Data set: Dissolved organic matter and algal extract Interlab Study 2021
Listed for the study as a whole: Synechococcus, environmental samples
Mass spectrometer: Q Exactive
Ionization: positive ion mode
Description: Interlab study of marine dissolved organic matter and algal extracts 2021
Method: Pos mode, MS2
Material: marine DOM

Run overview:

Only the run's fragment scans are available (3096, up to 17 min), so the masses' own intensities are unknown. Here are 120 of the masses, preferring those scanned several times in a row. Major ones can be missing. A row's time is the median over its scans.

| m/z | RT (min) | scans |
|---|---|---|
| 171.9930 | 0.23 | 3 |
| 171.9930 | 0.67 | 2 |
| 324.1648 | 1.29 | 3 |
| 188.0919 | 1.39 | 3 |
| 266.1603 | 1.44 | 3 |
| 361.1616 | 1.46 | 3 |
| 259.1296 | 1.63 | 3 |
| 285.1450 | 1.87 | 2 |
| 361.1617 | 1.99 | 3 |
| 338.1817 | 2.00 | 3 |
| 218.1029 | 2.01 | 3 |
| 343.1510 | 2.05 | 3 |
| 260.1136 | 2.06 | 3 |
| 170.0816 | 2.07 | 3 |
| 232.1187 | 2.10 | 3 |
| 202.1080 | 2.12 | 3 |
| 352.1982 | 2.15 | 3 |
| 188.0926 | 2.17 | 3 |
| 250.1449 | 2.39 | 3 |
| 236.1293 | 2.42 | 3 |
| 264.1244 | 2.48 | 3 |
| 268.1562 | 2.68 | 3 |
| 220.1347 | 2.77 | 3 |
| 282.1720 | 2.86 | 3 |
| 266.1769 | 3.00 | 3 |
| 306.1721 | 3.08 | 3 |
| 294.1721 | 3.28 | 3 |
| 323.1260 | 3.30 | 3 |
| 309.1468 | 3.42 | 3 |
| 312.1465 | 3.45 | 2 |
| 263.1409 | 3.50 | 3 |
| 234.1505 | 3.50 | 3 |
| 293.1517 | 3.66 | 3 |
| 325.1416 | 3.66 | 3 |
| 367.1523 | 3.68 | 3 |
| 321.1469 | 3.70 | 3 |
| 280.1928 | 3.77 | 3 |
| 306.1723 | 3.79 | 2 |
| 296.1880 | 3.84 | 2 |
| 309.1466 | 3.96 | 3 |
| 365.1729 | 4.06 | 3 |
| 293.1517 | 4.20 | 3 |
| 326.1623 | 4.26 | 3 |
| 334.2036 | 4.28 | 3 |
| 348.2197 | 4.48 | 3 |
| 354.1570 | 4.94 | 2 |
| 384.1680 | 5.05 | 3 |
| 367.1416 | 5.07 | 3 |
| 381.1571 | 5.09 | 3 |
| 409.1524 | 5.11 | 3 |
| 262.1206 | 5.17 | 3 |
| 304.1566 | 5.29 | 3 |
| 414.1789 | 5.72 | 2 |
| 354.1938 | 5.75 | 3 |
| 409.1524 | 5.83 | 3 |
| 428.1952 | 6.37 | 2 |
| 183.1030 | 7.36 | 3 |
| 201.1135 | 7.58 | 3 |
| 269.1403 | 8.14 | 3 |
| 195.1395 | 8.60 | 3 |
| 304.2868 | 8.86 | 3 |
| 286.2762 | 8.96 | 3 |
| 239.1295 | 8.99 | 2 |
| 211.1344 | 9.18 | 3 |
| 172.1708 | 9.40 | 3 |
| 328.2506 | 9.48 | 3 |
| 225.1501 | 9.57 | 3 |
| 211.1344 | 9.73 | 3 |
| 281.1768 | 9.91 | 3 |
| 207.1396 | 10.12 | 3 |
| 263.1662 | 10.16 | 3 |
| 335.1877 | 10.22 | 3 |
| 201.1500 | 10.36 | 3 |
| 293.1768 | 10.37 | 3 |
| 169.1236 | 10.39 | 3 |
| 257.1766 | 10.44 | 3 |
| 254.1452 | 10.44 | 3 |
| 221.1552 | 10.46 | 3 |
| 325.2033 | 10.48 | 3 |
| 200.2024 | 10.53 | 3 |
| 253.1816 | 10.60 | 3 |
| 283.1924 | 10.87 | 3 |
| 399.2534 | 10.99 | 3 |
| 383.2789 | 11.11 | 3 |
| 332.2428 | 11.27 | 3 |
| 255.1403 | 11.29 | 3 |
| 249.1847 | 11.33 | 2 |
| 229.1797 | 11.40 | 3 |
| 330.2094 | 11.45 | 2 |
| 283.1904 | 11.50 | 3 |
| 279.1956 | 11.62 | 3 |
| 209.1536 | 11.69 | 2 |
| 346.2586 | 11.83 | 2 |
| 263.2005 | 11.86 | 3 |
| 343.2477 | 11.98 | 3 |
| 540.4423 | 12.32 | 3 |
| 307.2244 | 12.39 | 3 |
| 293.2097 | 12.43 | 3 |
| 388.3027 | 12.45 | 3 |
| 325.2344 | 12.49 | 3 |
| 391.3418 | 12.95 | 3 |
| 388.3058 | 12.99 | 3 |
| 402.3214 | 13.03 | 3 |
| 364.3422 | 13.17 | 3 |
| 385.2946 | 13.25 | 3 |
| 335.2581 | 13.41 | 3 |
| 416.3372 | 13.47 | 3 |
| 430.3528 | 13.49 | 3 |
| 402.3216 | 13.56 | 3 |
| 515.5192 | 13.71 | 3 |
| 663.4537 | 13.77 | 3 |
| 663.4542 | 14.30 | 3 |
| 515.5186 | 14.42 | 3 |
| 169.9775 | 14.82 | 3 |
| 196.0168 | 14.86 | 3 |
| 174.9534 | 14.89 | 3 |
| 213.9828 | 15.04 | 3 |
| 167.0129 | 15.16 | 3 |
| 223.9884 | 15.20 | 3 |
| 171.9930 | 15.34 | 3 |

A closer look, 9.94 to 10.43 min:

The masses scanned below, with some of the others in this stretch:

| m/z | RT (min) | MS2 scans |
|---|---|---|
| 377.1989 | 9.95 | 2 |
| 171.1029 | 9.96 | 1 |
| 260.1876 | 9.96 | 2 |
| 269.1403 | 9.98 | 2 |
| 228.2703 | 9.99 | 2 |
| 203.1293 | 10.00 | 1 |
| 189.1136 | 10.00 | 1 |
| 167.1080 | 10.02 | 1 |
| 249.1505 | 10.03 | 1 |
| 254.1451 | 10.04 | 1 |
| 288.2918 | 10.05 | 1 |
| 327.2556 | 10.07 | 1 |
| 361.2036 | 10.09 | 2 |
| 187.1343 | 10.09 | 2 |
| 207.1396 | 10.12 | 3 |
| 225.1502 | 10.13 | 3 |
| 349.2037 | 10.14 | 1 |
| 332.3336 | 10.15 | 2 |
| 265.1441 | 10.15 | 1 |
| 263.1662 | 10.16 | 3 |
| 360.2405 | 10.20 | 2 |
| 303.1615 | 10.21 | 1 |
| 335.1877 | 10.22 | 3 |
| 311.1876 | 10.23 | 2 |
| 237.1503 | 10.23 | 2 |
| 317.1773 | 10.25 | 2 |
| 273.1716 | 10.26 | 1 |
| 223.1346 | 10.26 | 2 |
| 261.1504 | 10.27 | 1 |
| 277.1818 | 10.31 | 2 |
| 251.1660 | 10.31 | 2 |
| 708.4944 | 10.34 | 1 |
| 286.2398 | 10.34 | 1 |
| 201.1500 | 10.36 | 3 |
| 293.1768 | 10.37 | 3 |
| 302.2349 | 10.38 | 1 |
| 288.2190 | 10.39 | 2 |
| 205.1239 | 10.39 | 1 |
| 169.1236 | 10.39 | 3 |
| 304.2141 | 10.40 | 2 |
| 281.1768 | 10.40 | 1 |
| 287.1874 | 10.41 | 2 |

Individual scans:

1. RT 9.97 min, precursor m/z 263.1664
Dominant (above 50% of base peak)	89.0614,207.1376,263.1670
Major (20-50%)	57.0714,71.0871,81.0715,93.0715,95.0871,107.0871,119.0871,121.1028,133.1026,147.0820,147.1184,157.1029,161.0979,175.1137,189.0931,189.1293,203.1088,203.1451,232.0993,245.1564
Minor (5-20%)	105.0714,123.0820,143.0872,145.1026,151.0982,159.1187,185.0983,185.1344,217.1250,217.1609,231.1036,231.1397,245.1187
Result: Likely formula C16H22O3 ([M+H]+, ion C16H23O3+).
Fragment ions: 57.0714 C4H9+; 71.0871 C5H11+; 81.0715 C6H9+; 93.0715 C7H9+; 95.0871 C7H11+; 105.0714 C8H9+; 107.0871 C8H11+; 119.0871 C9H11+; 143.0872 C11H11+; 147.0820 C10H11O+; 147.1184 C11H15+; 157.1029 C12H13+; 159.1187 C12H15+; 161.0979 C11H13O+; 175.1137 C12H15O+ (C4H8O2 lost); 185.0983 C13H13O+; 185.1344 C14H17+ (C2H6O3 lost); 189.0931 C12H13O2+ (C4H10O lost); 189.1293 C13H17O+ (C3H6O2 lost); 203.1088 C13H15O2+ (C3H8O lost); 203.1451 C14H19O+ (C2H4O2 lost); 217.1250 C14H17O2+ (C2H6O lost); 217.1609 C15H21O+ (CH2O2 lost); 231.1397 C15H19O2+ (CH4O lost); 245.1564 C16H21O2+ (H2O lost); 263.1670 C16H23O3+ precursor

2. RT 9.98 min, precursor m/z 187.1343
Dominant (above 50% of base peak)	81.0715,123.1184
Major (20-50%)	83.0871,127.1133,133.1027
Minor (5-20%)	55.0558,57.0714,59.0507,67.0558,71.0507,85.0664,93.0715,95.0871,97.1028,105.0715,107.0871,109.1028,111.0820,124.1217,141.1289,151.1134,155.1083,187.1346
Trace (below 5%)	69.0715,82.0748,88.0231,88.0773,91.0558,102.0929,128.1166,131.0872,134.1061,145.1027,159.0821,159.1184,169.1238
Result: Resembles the [M+H]+ spectrum of 3-hydroxy-8-undecenoic acid (CCC=CCCCCC(O)CC(=O)O, m/z 201.1485); the precursor differs by -CH2. (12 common, 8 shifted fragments) Likely C10H18O3, observed as [M+H]+. Likely change: one CH2 fewer (demethylated form or lower homolog). The formula is firmer than the structure.
Fragment ions: 55.0558 C4H7+; 57.0714 C4H9+; 59.0507 C3H7O+; 67.0558 C5H7+; 69.0715 C5H9+; 71.0507 C4H7O+; 81.0715 C6H9+; 83.0871 C6H11+; 85.0664 C5H9O+; 91.0558 C7H7+; 93.0715 C7H9+; 95.0871 C7H11+ (C3H8O3 lost); 97.1028 C7H13+ (C3H6O3 lost); 105.0715 C8H9+; 107.0871 C8H11+; 109.1028 C8H13+ (C2H6O3 lost); 123.1184 C9H15+ (CH2O2 + H2O lost); 127.1133 C8H15O+ (C2H4O2 lost); 141.1289 C9H17O+ (CH2O2 lost); 151.1134 C10H15O+ (2 H2O lost); 169.1238 C10H17O2+ (H2O lost); 187.1346 C10H19O3+ precursor

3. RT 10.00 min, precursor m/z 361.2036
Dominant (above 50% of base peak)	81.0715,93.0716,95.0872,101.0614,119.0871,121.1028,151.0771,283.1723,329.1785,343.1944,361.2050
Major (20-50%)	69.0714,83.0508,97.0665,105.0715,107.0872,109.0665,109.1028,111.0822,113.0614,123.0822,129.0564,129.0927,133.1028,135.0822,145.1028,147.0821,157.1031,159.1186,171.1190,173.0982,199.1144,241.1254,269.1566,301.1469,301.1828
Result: Ion formula C21H29O5+; adduct and structure open.
Fragment ions: 69.0714 C5H9+; 81.0715 C6H9+; 83.0508 C5H7O+; 93.0716 C7H9+; 95.0872 C7H11+; 97.0665 C6H9O+; 101.0614 C5H9O2+; 105.0715 C8H9+; 107.0872 C8H11+; 109.0665 C7H9O+; 109.1028 C8H13+; 111.0822 C7H11O+; 113.0614 C6H9O2+; 119.0871 C9H11+; 129.0564 C6H9O3+; 129.0927 C7H13O2+; 147.0821 C10H11O+; 151.0771 C9H11O2+; 157.1031 C12H13+; 159.1186 C12H15+; 171.1190 C13H15+; 173.0982 C12H13O+; 199.1144 C14H15O+; 241.1254 C16H17O2+; 269.1566 C18H21O2+ (C3H8O3 lost); 283.1723 C19H23O2+ (C2H6O3 lost); 301.1469 C18H21O4+ (C3H8O lost); 301.1828 C19H25O3+ (C2H4O2 lost); 329.1785 C20H25O4+ (CH4O lost); 343.1944 C21H27O4+ (H2O lost); 361.2050 C21H29O5+ precursor

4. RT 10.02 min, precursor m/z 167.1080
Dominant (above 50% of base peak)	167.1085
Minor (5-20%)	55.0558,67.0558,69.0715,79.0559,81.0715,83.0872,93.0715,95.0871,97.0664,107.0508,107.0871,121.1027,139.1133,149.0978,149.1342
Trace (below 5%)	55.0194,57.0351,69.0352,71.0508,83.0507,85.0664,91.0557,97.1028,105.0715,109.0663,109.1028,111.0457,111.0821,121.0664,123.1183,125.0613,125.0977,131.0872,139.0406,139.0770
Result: Ion formula C10H15O2+; adduct and structure open.
Fragment ions: 55.0194 C3H3O+; 55.0558 C4H7+; 57.0351 C3H5O+; 67.0558 C5H7+; 69.0352 C4H5O+ (C6H10O lost); 69.0715 C5H9+ (C5H6O2 lost); 71.0508 C4H7O+ (C6H8O lost); 79.0559 C6H7+ (C4H8O2 lost); 81.0715 C6H9+ (C4H6O2 lost); 83.0507 C5H7O+ (C5H8O lost); 83.0872 C6H11+ (C4H4O2 lost); 85.0664 C5H9O+ (C5H6O lost); 91.0557 C7H7+ (C3H8O2 lost); 93.0715 C7H9+ (C3H6O2 lost); 95.0871 C7H11+ (C3H4O2 lost); 97.0664 C6H9O+ (C4H6O lost); 97.1028 C7H13+ (C3H2O2 lost); 105.0715 C8H9+ (C2H6O2 lost); 107.0508 C7H7O+ (C3H8O lost); 107.0871 C8H11+ (C2H4O2 lost); 109.0663 C7H9O+ (C3H6O lost); 109.1028 C8H13+ (C2H2O2 lost); 111.0457 C6H7O2+ (C4H8 lost); 111.0821 C7H11O+ (C3H4O lost); 121.0664 C8H9O+ (C2H6O lost); 123.1183 C9H15+ (CO2 lost); 125.0613 C7H9O2+ (C3H6 lost); 125.0977 C8H13O+ (C2H2O lost); 131.0872 C10H11+ (2 H2O lost); 139.0770 C8H11O2+ (C2H4 lost); 139.1133 C9H15O+ (CO lost); 149.0978 C10H13O+ (H2O lost); 167.1085 C10H15O2+ precursor

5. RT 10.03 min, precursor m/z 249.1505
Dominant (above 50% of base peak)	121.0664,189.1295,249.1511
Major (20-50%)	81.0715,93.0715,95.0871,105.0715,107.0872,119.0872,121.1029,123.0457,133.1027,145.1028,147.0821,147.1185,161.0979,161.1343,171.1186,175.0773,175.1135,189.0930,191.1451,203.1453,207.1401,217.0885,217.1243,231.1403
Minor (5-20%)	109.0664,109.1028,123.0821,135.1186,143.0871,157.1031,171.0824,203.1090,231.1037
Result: Ion formula C15H21O3+; adduct and structure open.
Fragment ions: 81.0715 C6H9+; 93.0715 C7H9+; 95.0871 C7H11+; 105.0715 C8H9+; 107.0872 C8H11+; 109.0664 C7H9O+; 109.1028 C8H13+; 119.0872 C9H11+; 121.0664 C8H9O+; 123.0457 C7H7O2+; 135.1186 C10H15+; 143.0871 C11H11+; 147.0821 C10H11O+; 147.1185 C11H15+; 157.1031 C12H13+ (C3H8O3 lost); 161.0979 C11H13O+ (C4H8O2 lost); 161.1343 C12H17+ (C3H4O3 lost); 171.0824 C12H11O+; 171.1186 C13H15+ (C2H6O3 lost); 175.0773 C11H11O2+ (C4H10O lost); 175.1135 C12H15O+ (C3H6O2 lost); 189.0930 C12H13O2+ (C3H8O lost); 189.1295 C13H17O+ (C2H4O2 lost); 191.1451 C13H19O+ (C2H2O2 lost); 203.1090 C13H15O2+ (C2H6O lost); 203.1453 C14H19O+ (CH2O2 lost); 207.1401 C13H19O2+ (C2H2O lost); 217.1243 C14H17O2+ (CH4O lost); 231.1403 C15H19O2+ (H2O lost); 249.1511 C15H21O3+ precursor

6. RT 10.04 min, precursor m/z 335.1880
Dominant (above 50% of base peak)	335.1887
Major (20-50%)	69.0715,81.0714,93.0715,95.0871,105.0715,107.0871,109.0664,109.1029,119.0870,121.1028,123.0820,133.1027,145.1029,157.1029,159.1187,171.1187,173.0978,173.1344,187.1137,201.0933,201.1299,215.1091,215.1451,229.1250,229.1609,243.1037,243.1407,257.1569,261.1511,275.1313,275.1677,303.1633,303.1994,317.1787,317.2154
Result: Ion formula C19H27O5+; adduct and structure open.
Fragment ions: 69.0715 C5H9+; 81.0714 C6H9+; 93.0715 C7H9+; 95.0871 C7H11+; 105.0715 C8H9+; 107.0871 C8H11+; 109.0664 C7H9O+; 109.1029 C8H13+; 119.0870 C9H11+; 157.1029 C12H13+; 159.1187 C12H15+; 171.1187 C13H15+; 173.0978 C12H13O+; 173.1344 C13H17+; 187.1137 C13H15O+; 201.0933 C13H13O2+; 201.1299 C14H17O+; 215.1091 C14H15O2+; 215.1451 C15H19O+; 229.1250 C15H17O2+; 229.1609 C16H21O+; 243.1407 C16H19O2+ (C3H8O3 lost); 257.1569 C17H21O2+ (C2H6O3 lost); 261.1511 C16H21O3+ (C3H6O2 lost); 275.1313 C16H19O4+ (C3H8O lost); 275.1677 C17H23O3+ (C2H4O2 lost); 303.1633 C18H23O4+ (CH4O lost); 317.1787 C19H25O4+ (H2O lost); 335.1887 C19H27O5+ precursor

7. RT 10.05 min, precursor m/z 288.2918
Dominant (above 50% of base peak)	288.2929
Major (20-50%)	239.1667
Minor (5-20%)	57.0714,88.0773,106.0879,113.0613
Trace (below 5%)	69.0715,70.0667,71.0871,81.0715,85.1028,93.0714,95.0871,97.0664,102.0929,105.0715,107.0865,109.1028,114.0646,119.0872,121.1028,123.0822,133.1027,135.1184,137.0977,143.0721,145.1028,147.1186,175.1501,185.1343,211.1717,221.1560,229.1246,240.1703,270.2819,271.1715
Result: Ion formula C17H38NO2+; adduct and structure open.
Fragment ions: 57.0714 C4H9+; 69.0715 C5H9+; 71.0871 C5H11+; 81.0715 C6H9+; 85.1028 C6H13+; 93.0714 C7H9+; 95.0871 C7H11+; 97.0664 C6H9O+; 107.0865 C8H11+; 109.1028 C8H13+; 135.1184 C10H15+; 270.2819 C17H36NO+ (H2O lost); 288.2929 C17H38NO2+ precursor

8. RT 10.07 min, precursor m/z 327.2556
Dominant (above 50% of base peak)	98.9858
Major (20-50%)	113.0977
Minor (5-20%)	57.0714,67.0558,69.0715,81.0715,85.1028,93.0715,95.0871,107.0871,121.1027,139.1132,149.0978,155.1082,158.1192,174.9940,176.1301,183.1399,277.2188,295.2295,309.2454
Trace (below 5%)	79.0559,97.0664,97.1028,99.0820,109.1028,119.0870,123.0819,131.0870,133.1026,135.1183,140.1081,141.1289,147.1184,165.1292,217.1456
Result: Likely formula C19H34O4 ([M+H]+, ion C19H35O4+). Much of the strong signal is not assigned to this ion.

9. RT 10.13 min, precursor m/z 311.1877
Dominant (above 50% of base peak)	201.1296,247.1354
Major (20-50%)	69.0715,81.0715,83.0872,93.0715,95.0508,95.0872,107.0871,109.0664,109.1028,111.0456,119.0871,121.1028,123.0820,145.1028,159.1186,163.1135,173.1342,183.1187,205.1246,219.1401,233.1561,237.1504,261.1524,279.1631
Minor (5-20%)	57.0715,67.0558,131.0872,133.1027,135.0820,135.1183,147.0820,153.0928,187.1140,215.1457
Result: Likely formula C17H26O5 ([M+H]+, ion C17H27O5+).
Fragment ions: 57.0715 C4H9+; 67.0558 C5H7+; 69.0715 C5H9+; 81.0715 C6H9+; 83.0872 C6H11+; 93.0715 C7H9+; 95.0508 C6H7O+; 95.0872 C7H11+; 107.0871 C8H11+; 109.0664 C7H9O+; 109.1028 C8H13+; 111.0456 C6H7O2+; 119.0871 C9H11+; 131.0872 C10H11+; 135.1183 C10H15+; 147.0820 C10H11O+; 153.0928 C9H13O2+; 159.1186 C12H15+; 163.1135 C11H15O+; 173.1342 C13H17+; 183.1187 C14H15+; 201.1296 C14H17O+; 205.1246 C13H17O2+; 215.1457 C15H19O+; 219.1401 C14H19O2+ (C3H8O3 lost); 233.1561 C15H21O2+ (C2H6O3 lost); 237.1504 C14H21O3+ (C3H6O2 lost); 247.1354 C15H19O3+; 261.1524 C16H21O3+; 279.1631 C16H23O4+ (CH4O lost)

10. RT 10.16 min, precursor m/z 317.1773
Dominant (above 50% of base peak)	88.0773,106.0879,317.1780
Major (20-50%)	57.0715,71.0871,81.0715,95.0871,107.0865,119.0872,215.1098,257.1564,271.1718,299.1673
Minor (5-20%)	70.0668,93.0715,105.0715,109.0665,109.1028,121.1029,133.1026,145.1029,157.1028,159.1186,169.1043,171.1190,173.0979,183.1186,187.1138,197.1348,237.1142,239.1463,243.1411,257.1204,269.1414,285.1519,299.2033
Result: Mass differences fit H2O to 299.1673, CH4O to 285.1519, CH2O2 to 271.1718, C2H4O2 to 257.1564. Low-mass fragments fit 171.1190 C13H15+, 159.1186 C12H15+, 157.1028 C12H13+, 119.0872 C9H11+, 109.1028 C8H13+, 109.0665 C7H9O+, 107.0865 C8H11+, 106.0879 C4H12NO2+, 105.0715 C8H9+, 95.0871 C7H11+, 93.0715 C7H9+, 88.0773 C4H10NO+, 81.0715 C6H9+, 71.0871 C5H11+. No formula scored well. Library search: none.

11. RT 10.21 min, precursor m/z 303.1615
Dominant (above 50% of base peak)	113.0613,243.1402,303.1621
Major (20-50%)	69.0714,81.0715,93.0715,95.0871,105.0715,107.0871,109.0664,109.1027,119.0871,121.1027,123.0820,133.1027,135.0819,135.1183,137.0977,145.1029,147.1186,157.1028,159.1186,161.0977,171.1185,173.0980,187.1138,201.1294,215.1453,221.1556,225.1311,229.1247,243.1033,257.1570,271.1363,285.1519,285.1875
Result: Ion formula C18H23O4+; adduct and structure open.
Fragment ions: 69.0714 C5H9+; 81.0715 C6H9+; 93.0715 C7H9+; 95.0871 C7H11+; 105.0715 C8H9+; 107.0871 C8H11+; 109.0664 C7H9O+; 109.1027 C8H13+; 113.0613 C6H9O2+; 119.0871 C9H11+; 135.1183 C10H15+; 137.0977 C9H13O+; 147.1186 C11H15+; 157.1028 C12H13+; 159.1186 C12H15+; 161.0977 C11H13O+; 171.1185 C13H15+; 173.0980 C12H13O+; 187.1138 C13H15O+; 201.1294 C14H17O+; 215.1453 C15H19O+ (C3H4O3 lost); 221.1556 C14H21O2+ (C4H2O2 lost); 229.1247 C15H17O2+ (C3H6O2 lost); 243.1033 C15H15O3+ (C3H8O lost); 243.1402 C16H19O2+ (C2H4O2 lost); 257.1570 C17H21O2+ (CH2O2 lost); 271.1363 C17H19O3+ (CH4O lost); 285.1519 C18H21O3+ (H2O lost); 303.1621 C18H23O4+ precursor

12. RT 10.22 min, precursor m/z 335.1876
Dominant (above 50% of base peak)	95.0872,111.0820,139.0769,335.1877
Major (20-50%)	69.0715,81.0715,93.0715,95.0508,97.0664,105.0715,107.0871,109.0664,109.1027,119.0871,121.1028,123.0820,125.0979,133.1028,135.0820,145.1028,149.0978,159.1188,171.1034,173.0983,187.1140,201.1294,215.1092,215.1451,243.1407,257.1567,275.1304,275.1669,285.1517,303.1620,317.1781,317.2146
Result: Ion formula C19H27O5+; adduct and structure open.
Fragment ions: 69.0715 C5H9+; 81.0715 C6H9+; 93.0715 C7H9+; 95.0508 C6H7O+; 95.0872 C7H11+; 97.0664 C6H9O+; 105.0715 C8H9+; 107.0871 C8H11+; 109.0664 C7H9O+; 109.1027 C8H13+; 111.0820 C7H11O+; 119.0871 C9H11+; 125.0979 C8H13O+; 139.0769 C8H11O2+; 149.0978 C10H13O+; 159.1188 C12H15+; 171.1034 C9H15O3+; 173.0983 C12H13O+; 187.1140 C13H15O+; 201.1294 C14H17O+; 215.1092 C14H15O2+; 215.1451 C15H19O+; 243.1407 C16H19O2+ (C3H8O3 lost); 257.1567 C17H21O2+ (C2H6O3 lost); 275.1304 C16H19O4+ (C3H8O lost); 275.1669 C17H23O3+ (C2H4O2 lost); 285.1517 C18H21O3+; 303.1620 C18H23O4+ (CH4O lost); 317.1781 C19H25O4+ (H2O lost); 335.1877 C19H27O5+ precursor

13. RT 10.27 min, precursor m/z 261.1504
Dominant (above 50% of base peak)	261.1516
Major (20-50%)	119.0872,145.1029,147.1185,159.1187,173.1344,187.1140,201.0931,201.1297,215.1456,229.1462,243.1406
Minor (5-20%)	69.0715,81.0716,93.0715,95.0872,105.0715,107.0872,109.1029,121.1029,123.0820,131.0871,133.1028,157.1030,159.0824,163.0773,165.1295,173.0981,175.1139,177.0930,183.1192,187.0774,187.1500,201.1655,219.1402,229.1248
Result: Ion formula C16H21O3+; adduct and structure open.
Fragment ions: 69.0715 C5H9+; 81.0716 C6H9+; 93.0715 C7H9+; 95.0872 C7H11+; 105.0715 C8H9+; 107.0872 C8H11+; 109.1029 C8H13+; 119.0872 C9H11+; 131.0871 C10H11+; 147.1185 C11H15+; 157.1030 C12H13+; 159.0824 C11H11O+; 159.1187 C12H15+; 163.0773 C10H11O2+ (C6H10O lost); 165.1295 C11H17O+ (C5H4O2 lost); 173.0981 C12H13O+ (C4H8O2 lost); 173.1344 C13H17+ (C3H4O3 lost); 175.1139 C12H15O+ (C4H6O2 lost); 177.0930 C11H13O2+ (C5H8O lost); 183.1192 C14H15+ (C2H6O3 lost); 187.0774 C12H11O2+ (C4H10O lost); 187.1140 C13H15O+ (C3H6O2 lost); 187.1500 C14H19+ (C2H2O3 lost); 201.0931 C13H13O2+ (C3H8O lost); 201.1297 C14H17O+ (C2H4O2 lost); 215.1456 C15H19O+ (CH2O2 lost); 219.1402 C14H19O2+ (C2H2O lost); 229.1248 C15H17O2+ (CH4O lost); 243.1406 C16H19O2+ (H2O lost); 261.1516 C16H21O3+ precursor

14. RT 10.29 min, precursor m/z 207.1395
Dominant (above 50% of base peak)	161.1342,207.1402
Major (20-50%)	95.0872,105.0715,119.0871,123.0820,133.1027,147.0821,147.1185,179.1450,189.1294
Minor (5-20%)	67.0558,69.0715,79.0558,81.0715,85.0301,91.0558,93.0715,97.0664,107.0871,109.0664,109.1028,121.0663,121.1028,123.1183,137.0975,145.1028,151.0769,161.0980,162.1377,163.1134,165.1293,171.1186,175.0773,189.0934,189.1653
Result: Ion formula C13H19O2+; adduct and structure open.
Fragment ions: 67.0558 C5H7+; 69.0715 C5H9+; 79.0558 C6H7+; 81.0715 C6H9+; 85.0301 C4H5O2+; 91.0558 C7H7+; 93.0715 C7H9+; 95.0872 C7H11+; 97.0664 C6H9O+; 105.0715 C8H9+; 107.0871 C8H11+; 109.0664 C7H9O+ (C6H10O lost); 109.1028 C8H13+ (C5H6O2 lost); 119.0871 C9H11+ (C4H8O2 lost); 121.0663 C8H9O+ (C5H10O lost); 123.1183 C9H15+ (C4H4O2 lost); 137.0975 C9H13O+ (C4H6O lost); 147.0821 C10H11O+ (C3H8O lost); 147.1185 C11H15+ (C2H4O2 lost); 151.0769 C9H11O2+ (C4H8 lost); 161.0980 C11H13O+ (C2H6O lost); 161.1342 C12H17+ (CH2O2 lost); 163.1134 C11H15O+ (C2H4O lost); 165.1293 C11H17O+ (C2H2O lost); 171.1186 C13H15+ (2 H2O lost); 179.1450 C12H19O+ (CO lost); 189.1294 C13H17O+ (H2O lost); 207.1402 C13H19O2+ precursor

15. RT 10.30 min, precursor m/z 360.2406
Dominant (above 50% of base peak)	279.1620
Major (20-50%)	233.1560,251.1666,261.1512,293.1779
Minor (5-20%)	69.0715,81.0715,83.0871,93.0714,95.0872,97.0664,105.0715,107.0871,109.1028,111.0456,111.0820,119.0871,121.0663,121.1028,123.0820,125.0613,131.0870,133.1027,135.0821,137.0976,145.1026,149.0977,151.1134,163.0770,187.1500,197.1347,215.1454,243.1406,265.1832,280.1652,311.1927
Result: Likely formula C18H30O6 ([M+NH4]+, ion C18H34NO6+).
Fragment ions: 69.0715 C5H9+; 81.0715 C6H9+; 83.0871 C6H11+; 93.0714 C7H9+; 95.0872 C7H11+; 97.0664 C6H9O+; 105.0715 C8H9+; 107.0871 C8H11+; 109.1028 C8H13+; 111.0456 C6H7O2+; 111.0820 C7H11O+; 119.0871 C9H11+; 121.0663 C8H9O+; 125.0613 C7H9O2+; 131.0870 C10H11+; 137.0976 C9H13O+; 149.0977 C10H13O+; 151.1134 C10H15O+; 163.0770 C10H11O2+; 187.1500 C14H19+; 197.1347 C15H17+; 215.1454 C15H19O+; 233.1560 C15H21O2+; 243.1406 C16H19O2+; 251.1666 C15H23O3+; 261.1512 C16H21O3+; 265.1832 C16H25O3+; 279.1620 C16H23O4+; 293.1779 C17H25O4+

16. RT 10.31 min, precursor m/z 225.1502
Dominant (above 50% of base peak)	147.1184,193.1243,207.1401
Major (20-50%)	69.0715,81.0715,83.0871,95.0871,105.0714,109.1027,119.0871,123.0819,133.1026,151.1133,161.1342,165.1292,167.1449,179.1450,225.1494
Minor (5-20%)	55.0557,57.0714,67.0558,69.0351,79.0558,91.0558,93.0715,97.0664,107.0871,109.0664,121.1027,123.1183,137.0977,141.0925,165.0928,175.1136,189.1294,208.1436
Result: Ion formula C13H21O3+; adduct and structure open.
Fragment ions: 55.0557 C4H7+; 57.0714 C4H9+; 67.0558 C5H7+; 69.0351 C4H5O+; 69.0715 C5H9+; 79.0558 C6H7+; 81.0715 C6H9+; 83.0871 C6H11+; 91.0558 C7H7+; 93.0715 C7H9+; 95.0871 C7H11+; 97.0664 C6H9O+; 105.0714 C8H9+; 107.0871 C8H11+; 109.0664 C7H9O+; 109.1027 C8H13+; 119.0871 C9H11+; 123.1183 C9H15+; 137.0977 C9H13O+ (C4H8O2 lost); 141.0925 C8H13O2+ (C5H8O lost); 147.1184 C11H15+ (C2H6O3 lost); 151.1133 C10H15O+ (C3H6O2 lost); 161.1342 C12H17+ (CH2O2 + H2O lost); 165.0928 C10H13O2+ (C3H8O lost); 165.1292 C11H17O+ (C2H4O2 lost); 167.1449 C11H19O+ (C2H2O2 lost); 175.1136 C12H15O+; 179.1450 C12H19O+ (CH2O2 lost); 189.1294 C13H17O+ (2 H2O lost); 193.1243 C12H17O2+ (CH4O lost); 207.1401 C13H19O2+ (H2O lost); 225.1494 C13H21O3+ precursor

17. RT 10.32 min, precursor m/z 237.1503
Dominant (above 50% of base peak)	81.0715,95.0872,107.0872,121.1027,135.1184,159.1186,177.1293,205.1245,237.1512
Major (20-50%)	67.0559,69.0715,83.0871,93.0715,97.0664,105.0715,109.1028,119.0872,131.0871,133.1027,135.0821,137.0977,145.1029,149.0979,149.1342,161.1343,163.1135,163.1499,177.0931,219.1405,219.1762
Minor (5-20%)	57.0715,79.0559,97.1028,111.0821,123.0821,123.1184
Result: Ion formula C14H21O3+; adduct and structure open.
Fragment ions: 57.0715 C4H9+; 67.0559 C5H7+; 69.0715 C5H9+; 79.0559 C6H7+; 81.0715 C6H9+; 83.0871 C6H11+; 93.0715 C7H9+; 95.0872 C7H11+; 97.0664 C6H9O+; 97.1028 C7H13+; 105.0715 C8H9+; 107.0872 C8H11+; 109.1028 C8H13+; 111.0821 C7H11O+; 119.0872 C9H11+; 123.1184 C9H15+; 131.0871 C10H11+; 135.1184 C10H15+; 137.0977 C9H13O+; 149.0979 C10H13O+ (C4H8O2 lost); 149.1342 C11H17+ (C3H4O3 lost); 159.1186 C12H15+ (C2H6O3 lost); 161.1343 C12H17+ (C2H4O3 lost); 163.1135 C11H15O+ (C3H6O2 lost); 163.1499 C12H19+ (C2H2O3 lost); 177.0931 C11H13O2+ (C3H8O lost); 177.1293 C12H17O+ (C2H4O2 lost); 205.1245 C13H17O2+ (CH4O lost); 219.1405 C14H19O2+ (H2O lost); 237.1512 C14H21O3+ precursor

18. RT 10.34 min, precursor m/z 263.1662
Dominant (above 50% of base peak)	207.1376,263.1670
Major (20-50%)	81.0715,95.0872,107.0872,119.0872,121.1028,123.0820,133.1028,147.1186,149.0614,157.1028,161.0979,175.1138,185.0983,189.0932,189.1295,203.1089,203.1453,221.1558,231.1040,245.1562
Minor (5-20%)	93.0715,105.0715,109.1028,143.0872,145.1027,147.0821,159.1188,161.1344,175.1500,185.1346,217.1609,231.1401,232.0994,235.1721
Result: Ion formula C16H23O3+; adduct and structure open.
Fragment ions: 81.0715 C6H9+; 93.0715 C7H9+; 95.0872 C7H11+; 105.0715 C8H9+; 107.0872 C8H11+; 109.1028 C8H13+; 119.0872 C9H11+; 143.0872 C11H11+; 147.0821 C10H11O+; 147.1186 C11H15+; 149.0614 C9H9O2+; 157.1028 C12H13+; 159.1188 C12H15+; 161.0979 C11H13O+; 161.1344 C12H17+; 175.1138 C12H15O+ (C4H8O2 lost); 175.1500 C13H19+ (C3H4O3 lost); 185.0983 C13H13O+; 185.1346 C14H17+ (C2H6O3 lost); 189.0932 C12H13O2+ (C4H10O lost); 189.1295 C13H17O+ (C3H6O2 lost); 203.1089 C13H15O2+ (C3H8O lost); 203.1453 C14H19O+ (C2H4O2 lost); 217.1609 C15H21O+ (CH2O2 lost); 221.1558 C14H21O2+ (C2H2O lost); 231.1401 C15H19O2+ (CH4O lost); 235.1721 C15H23O2+ (CO lost); 245.1562 C16H21O2+ (H2O lost); 263.1670 C16H23O3+ precursor

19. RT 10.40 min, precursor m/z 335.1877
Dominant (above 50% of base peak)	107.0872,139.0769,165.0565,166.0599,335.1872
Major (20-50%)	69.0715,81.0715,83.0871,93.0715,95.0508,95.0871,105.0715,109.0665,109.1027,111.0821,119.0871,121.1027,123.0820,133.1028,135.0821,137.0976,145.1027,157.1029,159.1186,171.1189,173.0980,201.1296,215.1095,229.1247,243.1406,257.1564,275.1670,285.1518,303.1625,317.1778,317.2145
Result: Best ion formula, uncertain: C19H27O5+.
Fragment ions: 69.0715 C5H9+; 81.0715 C6H9+; 83.0871 C6H11+; 93.0715 C7H9+; 95.0508 C6H7O+; 95.0871 C7H11+; 105.0715 C8H9+; 107.0872 C8H11+; 109.0665 C7H9O+; 109.1027 C8H13+; 111.0821 C7H11O+; 119.0871 C9H11+; 137.0976 C9H13O+; 139.0769 C8H11O2+; 157.1029 C12H13+; 159.1186 C12H15+; 165.0565 C9H9O3+; 171.1189 C13H15+; 173.0980 C12H13O+; 201.1296 C14H17O+; 215.1095 C14H15O2+; 229.1247 C15H17O2+; 243.1406 C16H19O2+ (C3H8O3 lost); 257.1564 C17H21O2+ (C2H6O3 lost); 275.1670 C17H23O3+ (C2H4O2 lost); 285.1518 C18H21O3+; 303.1625 C18H23O4+ (CH4O lost); 317.1778 C19H25O4+ (H2O lost); 335.1872 C19H27O5+ precursor

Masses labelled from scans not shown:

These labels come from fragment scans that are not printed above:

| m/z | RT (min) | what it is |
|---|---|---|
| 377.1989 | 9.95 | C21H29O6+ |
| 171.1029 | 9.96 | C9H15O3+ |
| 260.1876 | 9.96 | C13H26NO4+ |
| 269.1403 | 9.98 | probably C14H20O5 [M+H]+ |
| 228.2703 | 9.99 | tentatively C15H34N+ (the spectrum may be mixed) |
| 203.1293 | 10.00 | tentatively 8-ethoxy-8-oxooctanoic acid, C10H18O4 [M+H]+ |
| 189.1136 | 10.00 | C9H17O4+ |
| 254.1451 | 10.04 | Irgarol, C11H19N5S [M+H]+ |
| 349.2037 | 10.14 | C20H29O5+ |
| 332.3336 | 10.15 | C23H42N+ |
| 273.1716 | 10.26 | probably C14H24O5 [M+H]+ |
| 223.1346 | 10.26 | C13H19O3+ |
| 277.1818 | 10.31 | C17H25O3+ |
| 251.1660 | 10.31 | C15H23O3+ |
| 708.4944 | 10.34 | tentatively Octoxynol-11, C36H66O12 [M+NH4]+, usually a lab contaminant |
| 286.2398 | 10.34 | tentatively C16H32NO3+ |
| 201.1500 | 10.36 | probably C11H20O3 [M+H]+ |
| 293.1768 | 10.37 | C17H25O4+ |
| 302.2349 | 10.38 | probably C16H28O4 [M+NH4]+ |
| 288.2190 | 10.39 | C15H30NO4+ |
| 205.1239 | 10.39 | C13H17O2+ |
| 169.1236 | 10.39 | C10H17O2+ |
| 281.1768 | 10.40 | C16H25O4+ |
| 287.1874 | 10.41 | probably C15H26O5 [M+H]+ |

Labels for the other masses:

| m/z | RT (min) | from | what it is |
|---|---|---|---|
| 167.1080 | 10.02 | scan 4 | C10H15O2+ |
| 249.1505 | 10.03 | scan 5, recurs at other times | C15H21O3+ (perhaps background, or a peak's tail) |
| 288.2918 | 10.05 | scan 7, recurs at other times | C17H38NO2+ (perhaps background, or a peak's tail) |
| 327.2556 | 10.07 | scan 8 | probably C19H34O4 [M+H]+ (the spectrum may be mixed) |
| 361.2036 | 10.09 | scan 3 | C21H29O5+ |
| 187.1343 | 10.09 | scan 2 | probably C10H18O3 [M+H]+ |
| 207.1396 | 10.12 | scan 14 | C13H19O2+ |
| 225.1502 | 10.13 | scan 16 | C13H21O3+ |
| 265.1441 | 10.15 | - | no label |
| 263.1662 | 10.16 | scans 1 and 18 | probably C16H22O3 [M+H]+ |
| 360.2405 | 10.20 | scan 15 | probably C18H30O6 [M+NH4]+ |
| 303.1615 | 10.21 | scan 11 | C18H23O4+ |
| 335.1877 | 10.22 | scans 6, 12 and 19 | C19H27O5+ |
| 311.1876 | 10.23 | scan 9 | probably C17H26O5 [M+H]+ |
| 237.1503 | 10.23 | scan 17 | C14H21O3+ |
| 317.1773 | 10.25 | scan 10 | no label |
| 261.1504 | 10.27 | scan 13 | C16H21O3+ |
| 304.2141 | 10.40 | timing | probably [M+NH4]+ of the molecule that gives 287.1874 (C15H26O5) |

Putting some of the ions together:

- At 10.41 min, 2 masses probably come from one molecule, C15H26O5: 287.1874 [M+H]+ and 304.2141 [M+NH4]+.